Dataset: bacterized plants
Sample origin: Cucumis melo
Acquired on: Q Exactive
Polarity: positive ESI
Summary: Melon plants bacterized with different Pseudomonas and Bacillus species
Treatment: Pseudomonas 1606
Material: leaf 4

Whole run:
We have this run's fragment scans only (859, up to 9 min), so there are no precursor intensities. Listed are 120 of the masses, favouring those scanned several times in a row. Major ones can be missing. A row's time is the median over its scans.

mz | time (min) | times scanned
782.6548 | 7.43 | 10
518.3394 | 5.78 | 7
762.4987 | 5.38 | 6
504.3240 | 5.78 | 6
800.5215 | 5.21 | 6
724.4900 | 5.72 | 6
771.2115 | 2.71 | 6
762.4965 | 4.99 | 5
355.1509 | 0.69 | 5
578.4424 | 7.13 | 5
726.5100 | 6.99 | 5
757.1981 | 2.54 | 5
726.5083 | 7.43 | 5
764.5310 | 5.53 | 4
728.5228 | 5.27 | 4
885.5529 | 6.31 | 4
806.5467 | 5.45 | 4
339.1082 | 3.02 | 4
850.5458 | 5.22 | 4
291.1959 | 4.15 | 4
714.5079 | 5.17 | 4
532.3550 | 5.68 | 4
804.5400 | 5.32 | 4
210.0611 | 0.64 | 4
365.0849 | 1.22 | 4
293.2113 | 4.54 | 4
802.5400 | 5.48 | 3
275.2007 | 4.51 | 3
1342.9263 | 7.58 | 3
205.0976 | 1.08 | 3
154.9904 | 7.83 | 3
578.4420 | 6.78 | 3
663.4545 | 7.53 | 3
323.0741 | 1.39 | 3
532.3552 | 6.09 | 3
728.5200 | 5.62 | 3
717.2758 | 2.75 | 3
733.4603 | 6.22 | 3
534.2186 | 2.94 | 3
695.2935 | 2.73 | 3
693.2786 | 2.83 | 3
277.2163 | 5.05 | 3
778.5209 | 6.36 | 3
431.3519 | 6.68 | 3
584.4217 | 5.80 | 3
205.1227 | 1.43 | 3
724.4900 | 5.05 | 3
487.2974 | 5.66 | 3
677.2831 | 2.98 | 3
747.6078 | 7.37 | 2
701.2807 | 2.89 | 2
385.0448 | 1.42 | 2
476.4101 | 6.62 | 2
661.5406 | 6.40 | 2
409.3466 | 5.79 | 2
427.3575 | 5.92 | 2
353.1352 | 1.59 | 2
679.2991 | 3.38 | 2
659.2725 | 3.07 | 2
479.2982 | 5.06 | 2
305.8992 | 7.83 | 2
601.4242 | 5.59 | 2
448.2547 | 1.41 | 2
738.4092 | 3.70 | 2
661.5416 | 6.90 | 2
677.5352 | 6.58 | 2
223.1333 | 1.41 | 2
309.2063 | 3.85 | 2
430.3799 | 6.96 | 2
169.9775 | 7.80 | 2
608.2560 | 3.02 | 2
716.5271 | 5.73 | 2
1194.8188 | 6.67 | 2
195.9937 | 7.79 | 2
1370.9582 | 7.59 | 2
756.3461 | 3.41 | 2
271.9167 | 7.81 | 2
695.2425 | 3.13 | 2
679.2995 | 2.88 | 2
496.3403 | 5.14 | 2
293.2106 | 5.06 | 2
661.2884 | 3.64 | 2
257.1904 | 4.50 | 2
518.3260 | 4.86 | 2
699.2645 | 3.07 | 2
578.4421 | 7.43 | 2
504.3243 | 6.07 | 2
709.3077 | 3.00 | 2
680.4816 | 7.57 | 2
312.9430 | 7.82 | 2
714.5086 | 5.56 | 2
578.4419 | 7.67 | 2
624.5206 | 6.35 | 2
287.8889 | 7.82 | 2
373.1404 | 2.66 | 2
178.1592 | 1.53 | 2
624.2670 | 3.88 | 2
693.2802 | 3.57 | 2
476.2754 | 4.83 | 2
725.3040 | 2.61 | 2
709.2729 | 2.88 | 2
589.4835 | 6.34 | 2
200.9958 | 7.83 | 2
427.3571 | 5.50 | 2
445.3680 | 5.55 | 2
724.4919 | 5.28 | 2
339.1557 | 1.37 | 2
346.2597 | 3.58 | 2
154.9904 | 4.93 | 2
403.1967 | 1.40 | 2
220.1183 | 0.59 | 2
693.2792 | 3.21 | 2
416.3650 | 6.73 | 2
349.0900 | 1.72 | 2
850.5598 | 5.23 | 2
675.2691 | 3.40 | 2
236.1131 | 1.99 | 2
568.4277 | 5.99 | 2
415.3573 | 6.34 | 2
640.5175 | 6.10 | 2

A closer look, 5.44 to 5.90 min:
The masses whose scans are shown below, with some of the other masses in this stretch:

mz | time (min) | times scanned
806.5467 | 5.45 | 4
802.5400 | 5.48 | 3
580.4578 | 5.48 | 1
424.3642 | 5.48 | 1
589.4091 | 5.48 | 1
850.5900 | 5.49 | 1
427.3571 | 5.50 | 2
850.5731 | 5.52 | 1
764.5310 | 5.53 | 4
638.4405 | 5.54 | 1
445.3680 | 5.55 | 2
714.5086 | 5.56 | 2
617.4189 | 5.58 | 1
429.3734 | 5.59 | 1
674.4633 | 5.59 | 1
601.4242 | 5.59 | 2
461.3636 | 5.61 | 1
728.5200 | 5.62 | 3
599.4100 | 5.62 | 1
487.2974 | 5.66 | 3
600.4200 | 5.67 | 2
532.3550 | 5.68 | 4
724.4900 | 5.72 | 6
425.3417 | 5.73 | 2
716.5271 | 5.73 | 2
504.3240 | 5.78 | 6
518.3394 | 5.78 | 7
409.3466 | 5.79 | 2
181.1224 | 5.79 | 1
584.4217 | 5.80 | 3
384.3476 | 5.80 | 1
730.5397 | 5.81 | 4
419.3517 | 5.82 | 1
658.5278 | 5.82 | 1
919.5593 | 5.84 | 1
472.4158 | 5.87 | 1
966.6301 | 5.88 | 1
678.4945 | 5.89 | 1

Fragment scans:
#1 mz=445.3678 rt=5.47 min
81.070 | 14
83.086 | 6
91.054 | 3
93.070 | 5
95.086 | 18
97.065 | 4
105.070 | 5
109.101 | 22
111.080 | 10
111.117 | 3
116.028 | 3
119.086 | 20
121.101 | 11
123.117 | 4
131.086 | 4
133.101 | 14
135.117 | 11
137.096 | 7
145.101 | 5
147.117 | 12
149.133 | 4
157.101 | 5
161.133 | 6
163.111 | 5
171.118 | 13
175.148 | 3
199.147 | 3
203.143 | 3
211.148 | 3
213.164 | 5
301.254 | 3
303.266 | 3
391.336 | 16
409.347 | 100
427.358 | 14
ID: C29H49O3+; most likely C29H48O3 as [M+H]+. No structure assigned. Confidence 0.70.
Ranked candidates for C29H48O3 [M+H]+: C=C1C(=CC=C2CCCC3(C)C2CCC3C(C)CCCC(O)(CC)CC)CC(O)CC1O (9%) | 11alpha-ethyl-1alpha,25-dihydroxyvitamin D3, C=C1C(=CC=C2CC(CC)CC3(C)C2CCC3C(C)CCCC(C)(C)O)CC(O)CC1O (6%) | C=C1C(=CC=C2CCCC3(C)C2CCCCC3C(C)CCCC(C)(C)O)CC(O)CC1O (6%) | C=C1C(=CC=C2CCCC3(C)C2CCC3C(C)CCCCCC(C)(C)O)CC(O)CC1O (5%) | other (74%)
Peak assignments: 81.070 C6H9+ | 83.086 C6H11+ | 93.070 C7H9+ | 95.086 C7H11+ | 97.065 C6H9O+ | 105.070 C8H9+ | 109.101 C8H13+ | 111.080 C7H11O+ | 119.086 C9H11+ | 121.101 C9H13+ | 123.117 C9H15+ | 133.101 C10H13+ | 135.117 C10H15+ | 137.096 C9H13O+ | 145.101 C11H13+ | 147.117 C11H15+ | 157.101 C12H13+ | 161.133 C12H17+ | 163.111 C11H15O+ | 171.118 C13H15+ | 213.164 C16H21+ | 391.336 C29H43+ (loss of 3 H2O) | 409.347 C29H45O+ (loss of 2 H2O) | 427.358 C29H47O2+ (loss of H2O)

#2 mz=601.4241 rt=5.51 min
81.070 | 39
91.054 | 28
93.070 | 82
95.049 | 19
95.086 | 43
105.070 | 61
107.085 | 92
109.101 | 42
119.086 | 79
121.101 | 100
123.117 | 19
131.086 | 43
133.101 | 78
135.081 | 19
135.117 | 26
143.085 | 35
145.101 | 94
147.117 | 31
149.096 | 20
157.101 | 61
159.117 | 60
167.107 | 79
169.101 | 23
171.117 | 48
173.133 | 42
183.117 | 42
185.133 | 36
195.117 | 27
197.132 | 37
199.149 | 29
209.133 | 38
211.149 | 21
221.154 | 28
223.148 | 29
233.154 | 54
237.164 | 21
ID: Ion formula C40H57O4+; adduct and structure open. Confidence 1.00. Likely class: Prenol lipids.
Peak assignments: 81.070 C6H9+ | 91.054 C7H7+ | 93.070 C7H9+ | 95.049 C6H7O+ | 95.086 C7H11+ | 105.070 C8H9+ | 107.085 C8H11+ | 109.101 C8H13+ | 119.086 C9H11+ | 121.101 C9H13+ | 123.117 C9H15+ | 131.086 C10H11+ | 133.101 C10H13+ | 135.081 C9H11O+ | 135.117 C10H15+ | 143.085 C11H11+ | 145.101 C11H13+ | 147.117 C11H15+ | 149.096 C10H13O+ | 157.101 C12H13+ | 159.117 C12H15+ | 167.107 C10H15O2+ | 169.101 C13H13+ | 171.117 C13H15+ | 173.133 C13H17+ | 183.117 C14H15+ | 185.133 C14H17+ | 195.117 C15H15+ | 197.132 C15H17+ | 199.149 C15H19+ | 209.133 C16H17+ | 211.149 C16H19+ | 221.154 C14H21O2+ | 223.148 C17H19+ | 233.154 C15H21O2+ | 237.164 C18H21+

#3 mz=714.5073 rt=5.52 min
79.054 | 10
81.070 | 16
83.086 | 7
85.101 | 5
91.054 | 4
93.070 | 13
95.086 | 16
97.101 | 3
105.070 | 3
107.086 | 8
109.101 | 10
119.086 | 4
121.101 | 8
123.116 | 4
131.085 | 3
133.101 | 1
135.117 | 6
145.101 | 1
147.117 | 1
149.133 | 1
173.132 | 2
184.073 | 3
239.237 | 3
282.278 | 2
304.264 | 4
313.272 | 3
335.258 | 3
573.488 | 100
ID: phosphatidylethanolamine; PE 34:3; C39H72NO8P; [M+H]+.
Peak assignments: 79.054 C6H7+ | 81.070 C6H9+ | 83.086 C6H11+ | 85.101 C6H13+ | 91.054 C7H7+ | 93.070 C7H9+ | 95.086 C7H11+ | 107.086 C8H11+ | 109.101 C8H13+ | 119.086 C9H11+ | 121.101 C9H13+ | 135.117 C10H15+ | 573.488 C37H65O4+ (loss of C2H8NO4P)

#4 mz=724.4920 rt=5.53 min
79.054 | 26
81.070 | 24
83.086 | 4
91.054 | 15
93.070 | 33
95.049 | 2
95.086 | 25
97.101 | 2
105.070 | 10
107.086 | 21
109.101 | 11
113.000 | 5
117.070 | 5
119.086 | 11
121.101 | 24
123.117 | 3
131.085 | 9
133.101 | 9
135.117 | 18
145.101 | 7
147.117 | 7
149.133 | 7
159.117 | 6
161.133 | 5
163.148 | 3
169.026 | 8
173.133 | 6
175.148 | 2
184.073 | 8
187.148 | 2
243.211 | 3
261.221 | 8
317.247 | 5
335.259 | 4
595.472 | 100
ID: Ion formula C38H72NNaO8P+; adduct and structure open. This ion alone may not settle the call. Confidence 0.94.
Peak assignments: 79.054 C6H7+ | 81.070 C6H9+ | 91.054 C7H7+ | 93.070 C7H9+ | 95.086 C7H11+ | 105.070 C8H9+ | 107.086 C8H11+ | 109.101 C8H13+ | 117.070 C9H9+ | 119.086 C9H11+ | 121.101 C9H13+ | 131.085 C10H11+ | 133.101 C10H13+ | 135.117 C10H15+ | 145.101 C11H13+ | 147.117 C11H15+ | 149.133 C11H17+ | 159.117 C12H15+ | 161.133 C12H17+ | 173.133 C13H17+ | 261.221 C18H29O+ | 317.247 C21H33O2+

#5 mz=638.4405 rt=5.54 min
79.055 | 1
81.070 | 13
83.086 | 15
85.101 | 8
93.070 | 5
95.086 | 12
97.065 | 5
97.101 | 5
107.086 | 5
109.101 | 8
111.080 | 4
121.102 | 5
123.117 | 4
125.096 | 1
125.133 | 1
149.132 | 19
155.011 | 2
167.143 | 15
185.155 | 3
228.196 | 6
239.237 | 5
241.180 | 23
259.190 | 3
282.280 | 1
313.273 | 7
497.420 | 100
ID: Ion formula C32H65NO9P+; adduct and structure open. Confidence 1.00.
Peak assignments: 81.070 C6H9+ | 83.086 C6H11+ | 85.101 C6H13+ | 93.070 C7H9+ | 95.086 C7H11+ | 97.065 C6H9O+ | 97.101 C7H13+ | 107.086 C8H11+ | 109.101 C8H13+ | 121.102 C9H13+ | 149.132 C11H17+ | 167.143 C11H19O+ | 228.196 C13H26NO2+ | 239.237 C16H31O+ | 241.180 C14H25O3+ | 313.273 C19H37O3+ | 497.420 C30H57O5+ (loss of C2H8NO4P)

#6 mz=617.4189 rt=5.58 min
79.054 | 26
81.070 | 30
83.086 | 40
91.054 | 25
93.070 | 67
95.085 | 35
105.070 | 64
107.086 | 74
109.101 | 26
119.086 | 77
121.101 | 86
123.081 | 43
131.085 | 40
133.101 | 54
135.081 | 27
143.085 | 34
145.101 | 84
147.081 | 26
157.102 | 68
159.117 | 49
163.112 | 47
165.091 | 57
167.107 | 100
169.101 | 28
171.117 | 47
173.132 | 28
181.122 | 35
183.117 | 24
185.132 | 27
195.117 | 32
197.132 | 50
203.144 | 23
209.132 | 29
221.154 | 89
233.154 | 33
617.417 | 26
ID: C40H57O5+; most likely C40H56O5 as [M+H]+. No structure assigned. Confidence 0.85.
Peak assignments: 79.054 C6H7+ | 81.070 C6H9+ | 83.086 C6H11+ | 91.054 C7H7+ | 93.070 C7H9+ | 95.085 C7H11+ | 105.070 C8H9+ | 107.086 C8H11+ | 109.101 C8H13+ | 119.086 C9H11+ | 121.101 C9H13+ | 123.081 C8H11O+ | 131.085 C10H11+ | 133.101 C10H13+ | 135.081 C9H11O+ | 143.085 C11H11+ | 145.101 C11H13+ | 147.081 C10H11O+ | 157.102 C12H13+ | 159.117 C12H15+ | 163.112 C11H15O+ | 165.091 C10H13O2+ | 167.107 C10H15O2+ | 169.101 C13H13+ | 171.117 C13H15+ | 173.132 C13H17+ | 181.122 C11H17O2+ | 183.117 C14H15+ | 185.132 C14H17+ | 195.117 C15H15+ | 197.132 C15H17+ | 203.144 C14H19O+ | 209.132 C16H17+ | 221.154 C14H21O2+ | 233.154 C15H21O2+ | 617.417 C40H57O5+ precursor

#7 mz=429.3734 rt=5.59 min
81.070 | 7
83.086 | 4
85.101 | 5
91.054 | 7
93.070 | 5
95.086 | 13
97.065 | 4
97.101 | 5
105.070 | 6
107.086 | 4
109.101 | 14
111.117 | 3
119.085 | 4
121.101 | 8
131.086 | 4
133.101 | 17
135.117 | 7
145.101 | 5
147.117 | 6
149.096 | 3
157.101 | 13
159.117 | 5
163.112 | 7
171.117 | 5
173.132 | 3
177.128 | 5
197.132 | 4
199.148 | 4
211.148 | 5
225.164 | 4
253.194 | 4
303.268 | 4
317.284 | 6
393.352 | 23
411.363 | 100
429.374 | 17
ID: C29H49O2+; most likely C29H48O2 as [M+H]+. No structure assigned. Confidence 0.75. Likely class: Steroids and steroid derivatives.
Ranked candidates for C29H48O2 [M+H]+: 6alpha-hydroxystigmast-4-en-3-one, CCC(CCC(C)C1CCC2C3CC(O)C4=CC(=O)CCC4(C)C3CCC12C)C(C)C (13%) | CCC(CCC(C)C1CCC2C3C(=O)C=C4CC(O)CCC4(C)C3CCC12C)C(C)C (8%) | other (79%)
Peak assignments: 81.070 C6H9+ | 85.101 C6H13+ | 91.054 C7H7+ | 93.070 C7H9+ | 95.086 C7H11+ | 97.065 C6H9O+ | 97.101 C7H13+ | 105.070 C8H9+ | 109.101 C8H13+ | 119.085 C9H11+ | 121.101 C9H13+ | 131.086 C10H11+ | 133.101 C10H13+ | 135.117 C10H15+ | 145.101 C11H13+ | 147.117 C11H15+ | 157.101 C12H13+ | 159.117 C12H15+ | 163.112 C11H15O+ | 171.117 C13H15+ | 177.128 C12H17O+ | 197.132 C15H17+ | 199.148 C15H19+ | 211.148 C16H19+ | 303.268 C21H35O+ (loss of C8H14O) | 317.284 C22H37O+ (loss of C7H12O) | 393.352 C29H45+ (loss of 2 H2O) | 411.363 C29H47O+ (loss of H2O) | 429.374 C29H49O2+ precursor

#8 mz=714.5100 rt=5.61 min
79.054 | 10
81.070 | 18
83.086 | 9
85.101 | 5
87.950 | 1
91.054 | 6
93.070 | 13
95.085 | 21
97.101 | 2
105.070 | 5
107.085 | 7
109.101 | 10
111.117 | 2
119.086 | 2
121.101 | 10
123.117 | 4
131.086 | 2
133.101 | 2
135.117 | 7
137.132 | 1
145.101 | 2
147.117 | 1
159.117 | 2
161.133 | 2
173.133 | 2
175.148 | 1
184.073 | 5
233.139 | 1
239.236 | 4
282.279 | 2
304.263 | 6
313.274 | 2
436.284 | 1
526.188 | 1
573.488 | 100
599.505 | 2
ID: Ion formula C39H73NO8P+; adduct and structure open. Confidence 1.00.
Peak assignments: 79.054 C6H7+ | 81.070 C6H9+ | 83.086 C6H11+ | 85.101 C6H13+ | 91.054 C7H7+ | 93.070 C7H9+ | 95.085 C7H11+ | 105.070 C8H9+ | 107.085 C8H11+ | 109.101 C8H13+ | 121.101 C9H13+ | 123.117 C9H15+ | 135.117 C10H15+ | 184.073 C5H15NO4P+ | 304.263 C20H34NO+ | 573.488 C37H65O4+ (loss of C2H8NO4P)

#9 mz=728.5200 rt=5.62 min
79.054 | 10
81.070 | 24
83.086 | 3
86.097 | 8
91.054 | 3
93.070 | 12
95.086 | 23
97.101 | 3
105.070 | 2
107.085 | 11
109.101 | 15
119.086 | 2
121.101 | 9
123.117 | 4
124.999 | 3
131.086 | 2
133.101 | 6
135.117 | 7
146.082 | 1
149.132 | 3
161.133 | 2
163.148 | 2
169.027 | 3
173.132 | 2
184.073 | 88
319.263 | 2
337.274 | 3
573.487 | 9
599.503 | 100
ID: PC 32:3, C40H74NO8P, [M+H]+; phosphatidylcholine by its class-specific fragments.
Peak assignments: 79.054 C6H7+ | 81.070 C6H9+ | 86.097 C5H12N+ | 93.070 C7H9+ | 95.086 C7H11+ | 107.085 C8H11+ | 109.101 C8H13+ | 121.101 C9H13+ | 133.101 C10H13+ | 135.117 C10H15+ | 184.073 C5H15NO4P+ | 573.487 C37H65O4+ (loss of C3H10NO4P) | 599.503 C39H67O4+

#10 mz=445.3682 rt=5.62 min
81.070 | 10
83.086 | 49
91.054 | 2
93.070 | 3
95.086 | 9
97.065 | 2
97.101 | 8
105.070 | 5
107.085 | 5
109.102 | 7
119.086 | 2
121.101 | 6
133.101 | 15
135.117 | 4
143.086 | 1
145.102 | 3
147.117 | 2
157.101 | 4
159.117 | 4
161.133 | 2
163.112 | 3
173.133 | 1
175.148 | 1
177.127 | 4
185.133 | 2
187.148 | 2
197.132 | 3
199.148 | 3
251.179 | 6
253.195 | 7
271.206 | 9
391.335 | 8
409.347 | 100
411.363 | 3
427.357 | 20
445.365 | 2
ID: C29H49O3+; most likely C29H48O3 as [M+H]+. No structure assigned. Confidence 0.71. Likely class: Steroids and steroid derivatives.
Ranked candidates for C29H48O3 [M+H]+: 24-ethylcholesta-7,22E-diene-3beta,5alpha,6beta-triol, CCC(C=CC(C)C1CCC2C3=CC(O)C4(O)CC(O)CCC4(C)C3CCC21C)C(C)C (18%) | C=C1C(=CC=C2CCCC3(C)C2CCC3C(C)CCCC(O)(CC)CC)CC(O)CC1O (7%) | CCC(C=CC(C)C1CCC2C3CC(=O)C4CC(O)C(O)CC4(C)C3CCC12C)C(C)C (6%) | CCC(C=CC(C)C1CCC2C3C(O)C=C4CC(O)CCC4(C)C3C(O)CC12C)C(C)C (3%) | other (66%)
Peak assignments: 81.070 C6H9+ | 83.086 C6H11+ | 95.086 C7H11+ | 97.101 C7H13+ | 105.070 C8H9+ | 107.085 C8H11+ | 109.102 C8H13+ | 121.101 C9H13+ | 133.101 C10H13+ | 157.101 C12H13+ | 271.206 C19H27O+ (loss of C10H22O2) | 391.335 C29H43+ (loss of 3 H2O) | 409.347 C29H45O+ (loss of 2 H2O) | 427.357 C29H47O2+ (loss of H2O) | 445.365 C29H49O3+ precursor

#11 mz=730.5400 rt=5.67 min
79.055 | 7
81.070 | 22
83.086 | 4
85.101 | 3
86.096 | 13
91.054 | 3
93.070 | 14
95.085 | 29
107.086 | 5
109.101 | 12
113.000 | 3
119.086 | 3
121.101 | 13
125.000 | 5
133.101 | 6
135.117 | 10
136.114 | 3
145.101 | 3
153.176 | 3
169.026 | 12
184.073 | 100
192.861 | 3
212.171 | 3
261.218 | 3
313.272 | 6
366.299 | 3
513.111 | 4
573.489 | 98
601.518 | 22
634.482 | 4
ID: Lipid: PC 32:2 (C40H76NO8P, [M+H]+).
Peak assignments: 79.055 C6H7+ | 81.070 C6H9+ | 83.086 C6H11+ | 86.096 C5H12N+ | 93.070 C7H9+ | 95.085 C7H11+ | 107.086 C8H11+ | 109.101 C8H13+ | 121.101 C9H13+ | 125.000 C2H6O4P+ | 133.101 C10H13+ | 135.117 C10H15+ | 169.026 C4H10O5P+ | 184.073 C5H15NO4P+ | 573.489 C37H65O4+ | 601.518 C39H69O4+

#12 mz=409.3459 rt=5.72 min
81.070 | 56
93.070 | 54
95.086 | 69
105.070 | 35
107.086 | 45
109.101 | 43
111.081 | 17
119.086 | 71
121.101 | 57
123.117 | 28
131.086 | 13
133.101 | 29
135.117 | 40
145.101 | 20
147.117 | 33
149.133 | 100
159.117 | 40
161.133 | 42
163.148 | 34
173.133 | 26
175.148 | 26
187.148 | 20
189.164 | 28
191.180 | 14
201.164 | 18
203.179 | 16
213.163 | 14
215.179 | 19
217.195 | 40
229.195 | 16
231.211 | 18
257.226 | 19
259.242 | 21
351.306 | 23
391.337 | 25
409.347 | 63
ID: Ion formula C29H45O+; adduct and structure open. Confidence 1.00.
Peak assignments: 81.070 C6H9+ | 93.070 C7H9+ | 95.086 C7H11+ | 105.070 C8H9+ | 107.086 C8H11+ | 109.101 C8H13+ | 111.081 C7H11O+ | 119.086 C9H11+ | 121.101 C9H13+ | 123.117 C9H15+ | 131.086 C10H11+ | 133.101 C10H13+ | 135.117 C10H15+ | 145.101 C11H13+ | 147.117 C11H15+ | 149.133 C11H17+ | 159.117 C12H15+ | 161.133 C12H17+ | 163.148 C12H19+ | 173.133 C13H17+ | 175.148 C13H19+ | 187.148 C14H19+ | 189.164 C14H21+ | 191.180 C14H23+ | 201.164 C15H21+ | 203.179 C15H23+ | 213.163 C16H21+ (loss of C13H24O) | 215.179 C16H23+ (loss of C13H22O) | 217.195 C16H25+ (loss of C13H20O) | 229.195 C17H25+ (loss of C12H20O) | 231.211 C17H27+ (loss of C12H18O) | 257.226 C19H29+ (loss of C10H16O) | 259.242 C19H31+ (loss of C10H14O) | 351.306 C26H39+ (loss of C3H6O) | 391.337 C29H43+ (loss of H2O) | 409.347 C29H45O+ precursor

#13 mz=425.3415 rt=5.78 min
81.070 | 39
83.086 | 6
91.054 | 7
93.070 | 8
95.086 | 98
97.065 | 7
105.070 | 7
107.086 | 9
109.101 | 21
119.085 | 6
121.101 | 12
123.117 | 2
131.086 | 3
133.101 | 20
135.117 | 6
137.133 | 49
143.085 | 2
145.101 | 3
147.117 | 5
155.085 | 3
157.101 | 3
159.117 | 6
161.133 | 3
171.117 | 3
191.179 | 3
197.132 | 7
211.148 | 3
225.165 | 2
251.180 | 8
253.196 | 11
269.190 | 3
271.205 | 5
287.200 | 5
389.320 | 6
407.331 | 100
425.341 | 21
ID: Ion formula C29H45O2+; adduct and structure open. Confidence 0.97. Likely class: Steroids and steroid derivatives.
Peak assignments: 81.070 C6H9+ | 83.086 C6H11+ | 91.054 C7H7+ | 93.070 C7H9+ | 95.086 C7H11+ | 97.065 C6H9O+ | 105.070 C8H9+ | 107.086 C8H11+ | 109.101 C8H13+ | 119.085 C9H11+ | 121.101 C9H13+ | 133.101 C10H13+ | 135.117 C10H15+ | 137.133 C10H17+ | 147.117 C11H15+ | 159.117 C12H15+ | 197.132 C15H17+ | 251.180 C19H23+ (loss of C10H22O2) | 253.196 C19H25+ (loss of C10H20O2) | 271.205 C19H27O+ (loss of C10H18O) | 287.200 C19H27O2+ (loss of C10H18) | 389.320 C29H41+ (loss of 2 H2O) | 407.331 C29H43O+ (loss of H2O) | 425.341 C29H45O2+ precursor

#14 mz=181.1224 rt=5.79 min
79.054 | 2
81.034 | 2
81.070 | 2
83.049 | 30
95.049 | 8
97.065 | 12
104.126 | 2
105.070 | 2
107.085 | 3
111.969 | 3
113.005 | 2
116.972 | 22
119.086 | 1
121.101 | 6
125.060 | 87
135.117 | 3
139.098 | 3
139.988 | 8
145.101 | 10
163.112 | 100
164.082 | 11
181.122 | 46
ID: Ion formula C11H17O2+; adduct and structure open. Confidence 1.00.
Peak assignments: 83.049 C5H7O+ (loss of C6H10O) | 95.049 C6H7O+ (loss of C5H10O) | 97.065 C6H9O+ (loss of C5H8O) | 121.101 C9H13+ (loss of C2H4O2) | 125.060 C7H9O2+ (loss of C4H8) | 145.101 C11H13+ (loss of 2 H2O) | 163.112 C11H15O+ (loss of H2O) | 181.122 C11H17O2+ precursor

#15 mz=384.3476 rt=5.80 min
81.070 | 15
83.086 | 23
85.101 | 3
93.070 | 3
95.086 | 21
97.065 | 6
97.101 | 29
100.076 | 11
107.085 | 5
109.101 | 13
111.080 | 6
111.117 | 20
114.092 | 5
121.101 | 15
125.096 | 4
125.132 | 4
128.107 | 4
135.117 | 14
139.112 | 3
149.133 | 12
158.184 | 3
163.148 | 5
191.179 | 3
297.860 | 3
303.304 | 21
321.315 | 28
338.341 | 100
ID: C23H46NO3+; most likely C23H45NO3 as [M+H]+. No structure assigned. Confidence 0.97.
Ranked candidates for C23H45NO3 [M+H]+: 23-amino-23-oxotricosanoic acid, NC(=O)CCCCCCCCCCCCCCCCCCCCCC(=O)O (14%) | other (86%)
Peak assignments: 81.070 C6H9+ | 83.086 C6H11+ | 95.086 C7H11+ | 97.065 C6H9O+ | 97.101 C7H13+ | 100.076 C5H10NO+ | 107.085 C8H11+ | 109.101 C8H13+ | 111.080 C7H11O+ | 111.117 C8H15+ | 114.092 C6H12NO+ | 121.101 C9H13+ | 125.096 C8H13O+ | 135.117 C10H15+ | 149.133 C11H17+ | 163.148 C12H19+ | 303.304 C22H39+ | 321.315 C22H41O+ (loss of CH5NO2) | 338.341 C22H44NO+ (loss of CH2O2)

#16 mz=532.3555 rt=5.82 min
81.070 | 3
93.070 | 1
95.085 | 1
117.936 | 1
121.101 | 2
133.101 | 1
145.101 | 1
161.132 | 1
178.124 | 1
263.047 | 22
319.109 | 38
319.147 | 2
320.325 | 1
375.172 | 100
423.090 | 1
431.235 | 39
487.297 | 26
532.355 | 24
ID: C31H51NO4P+ fits the precursor's mass; [M+H]+ of C31H50NO4P. Structure not assigned.
Peak assignments: 263.047 C13H12O4P+ | 319.109 C17H20O4P+ | 375.172 C21H28O4P+ (loss of C10H23N) | 431.235 C25H36O4P+ (loss of C6H15N) | 487.297 C29H44O4P+ (loss of C2H7N) | 532.355 C31H51NO4P+ precursor

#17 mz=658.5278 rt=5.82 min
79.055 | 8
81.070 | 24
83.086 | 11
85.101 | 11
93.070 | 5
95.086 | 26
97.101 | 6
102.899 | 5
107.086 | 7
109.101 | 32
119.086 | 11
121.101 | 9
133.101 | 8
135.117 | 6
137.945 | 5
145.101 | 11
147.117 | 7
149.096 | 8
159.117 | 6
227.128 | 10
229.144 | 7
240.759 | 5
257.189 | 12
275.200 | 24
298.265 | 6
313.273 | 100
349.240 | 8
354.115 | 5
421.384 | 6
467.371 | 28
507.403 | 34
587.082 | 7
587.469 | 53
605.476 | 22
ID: C37H72NO8+; most likely C37H68O8 as [M+NH4]+. No structure assigned. Confidence 0.96.
Peak assignments: 79.055 C6H7+ | 81.070 C6H9+ | 83.086 C6H11+ | 85.101 C6H13+ | 93.070 C7H9+ | 95.086 C7H11+ | 97.101 C7H13+ | 107.086 C8H11+ | 109.101 C8H13+ | 119.086 C9H11+ | 121.101 C9H13+ | 133.101 C10H13+ | 135.117 C10H15+ | 145.101 C11H13+ | 147.117 C11H15+ | 149.096 C10H13O+ | 159.117 C12H15+ | 227.128 C12H19O4+ | 229.144 C12H21O4+ | 257.189 C18H25O+ | 275.200 C18H27O2+ | 313.273 C19H37O3+ | 467.371 C28H51O5+ (loss of C9H21NO3) | 587.469 C37H63O5+ | 605.476 C37H65O6+ (loss of 2 H2O + NH3)

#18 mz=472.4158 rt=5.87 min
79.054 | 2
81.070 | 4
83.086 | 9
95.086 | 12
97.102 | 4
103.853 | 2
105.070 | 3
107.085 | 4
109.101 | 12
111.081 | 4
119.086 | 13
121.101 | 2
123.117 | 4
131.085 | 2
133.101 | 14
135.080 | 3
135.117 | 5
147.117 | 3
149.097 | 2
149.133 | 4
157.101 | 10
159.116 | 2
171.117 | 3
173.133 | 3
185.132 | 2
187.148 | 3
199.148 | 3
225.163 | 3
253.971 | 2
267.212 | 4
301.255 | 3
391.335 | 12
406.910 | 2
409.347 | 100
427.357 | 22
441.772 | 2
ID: Best ion formula, uncertain: C31H54NO2+. Confidence 0.78.
Peak assignments: 83.086 C6H11+ | 95.086 C7H11+ | 107.085 C8H11+ | 109.101 C8H13+ | 111.081 C7H11O+ | 119.086 C9H11+ | 123.117 C9H15+ | 133.101 C10H13+ | 135.117 C10H15+ | 149.133 C11H17+ | 157.101 C12H13+ | 391.335 C29H43+ | 409.347 C29H45O+ | 427.357 C29H47O2+ (loss of C2H7N)

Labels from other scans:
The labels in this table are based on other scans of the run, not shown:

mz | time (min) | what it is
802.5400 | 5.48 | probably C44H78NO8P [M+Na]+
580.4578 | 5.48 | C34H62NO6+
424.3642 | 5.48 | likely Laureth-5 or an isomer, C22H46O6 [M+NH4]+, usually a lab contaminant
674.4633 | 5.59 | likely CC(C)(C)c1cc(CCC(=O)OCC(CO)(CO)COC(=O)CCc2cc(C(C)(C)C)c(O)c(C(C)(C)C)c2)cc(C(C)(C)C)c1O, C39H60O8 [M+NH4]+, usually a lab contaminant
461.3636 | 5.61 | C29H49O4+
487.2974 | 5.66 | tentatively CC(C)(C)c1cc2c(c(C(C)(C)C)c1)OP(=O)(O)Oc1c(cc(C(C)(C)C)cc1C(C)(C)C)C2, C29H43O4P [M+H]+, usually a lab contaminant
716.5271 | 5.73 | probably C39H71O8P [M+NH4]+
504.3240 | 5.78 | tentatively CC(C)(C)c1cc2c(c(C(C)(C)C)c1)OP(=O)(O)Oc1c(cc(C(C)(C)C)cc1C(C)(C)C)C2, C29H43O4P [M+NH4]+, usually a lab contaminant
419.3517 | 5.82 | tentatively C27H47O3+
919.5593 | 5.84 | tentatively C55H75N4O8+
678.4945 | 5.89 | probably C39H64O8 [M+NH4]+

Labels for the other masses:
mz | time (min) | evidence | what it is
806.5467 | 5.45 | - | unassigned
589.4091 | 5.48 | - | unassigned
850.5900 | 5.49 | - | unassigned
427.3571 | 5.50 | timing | probably [M+H-H2O]+ of the molecule that gives 445.3680 (C29H48O3)
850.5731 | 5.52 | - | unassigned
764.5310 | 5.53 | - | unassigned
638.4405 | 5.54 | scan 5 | C32H65NO9P+
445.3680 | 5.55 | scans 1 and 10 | probably C29H48O3 [M+H]+
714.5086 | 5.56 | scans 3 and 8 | PE 34:3, C39H72NO8P [M+H]+
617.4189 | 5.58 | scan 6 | probably C40H56O5 [M+H]+
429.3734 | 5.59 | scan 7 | probably C29H48O2 [M+H]+
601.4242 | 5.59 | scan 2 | C40H57O4+
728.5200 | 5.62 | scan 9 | PC 32:3, C40H74NO8P [M+H]+
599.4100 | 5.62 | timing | probably [M+H-H2O]+ of the molecule that gives 617.4189 (C40H56O5)
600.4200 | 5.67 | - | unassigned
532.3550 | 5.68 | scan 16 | probably C31H50NO4P [M+H]+
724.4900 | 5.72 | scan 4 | probably C38H72NNaO8P+
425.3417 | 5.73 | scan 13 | C29H45O2+
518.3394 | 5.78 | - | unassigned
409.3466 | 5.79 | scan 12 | C29H45O+
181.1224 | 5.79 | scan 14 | C11H17O2+
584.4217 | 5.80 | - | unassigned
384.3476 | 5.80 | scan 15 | probably C23H45NO3 [M+H]+
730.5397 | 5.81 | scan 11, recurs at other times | PC 32:2, C40H76NO8P [M+H]+ (perhaps background, or a peak's tail)
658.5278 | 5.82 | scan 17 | probably C37H68O8 [M+NH4]+
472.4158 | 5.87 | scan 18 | tentatively C31H54NO2+
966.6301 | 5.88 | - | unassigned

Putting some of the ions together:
- At 5.55 min, 2 masses probably come from one molecule, C29H48O3: 445.3680 [M+H]+ and 427.3571 [M+H-H2O]+.
- At 5.58 min, 2 masses probably come from one molecule, C40H56O5: 617.4189 [M+H]+ and 599.4100 [M+H-H2O]+.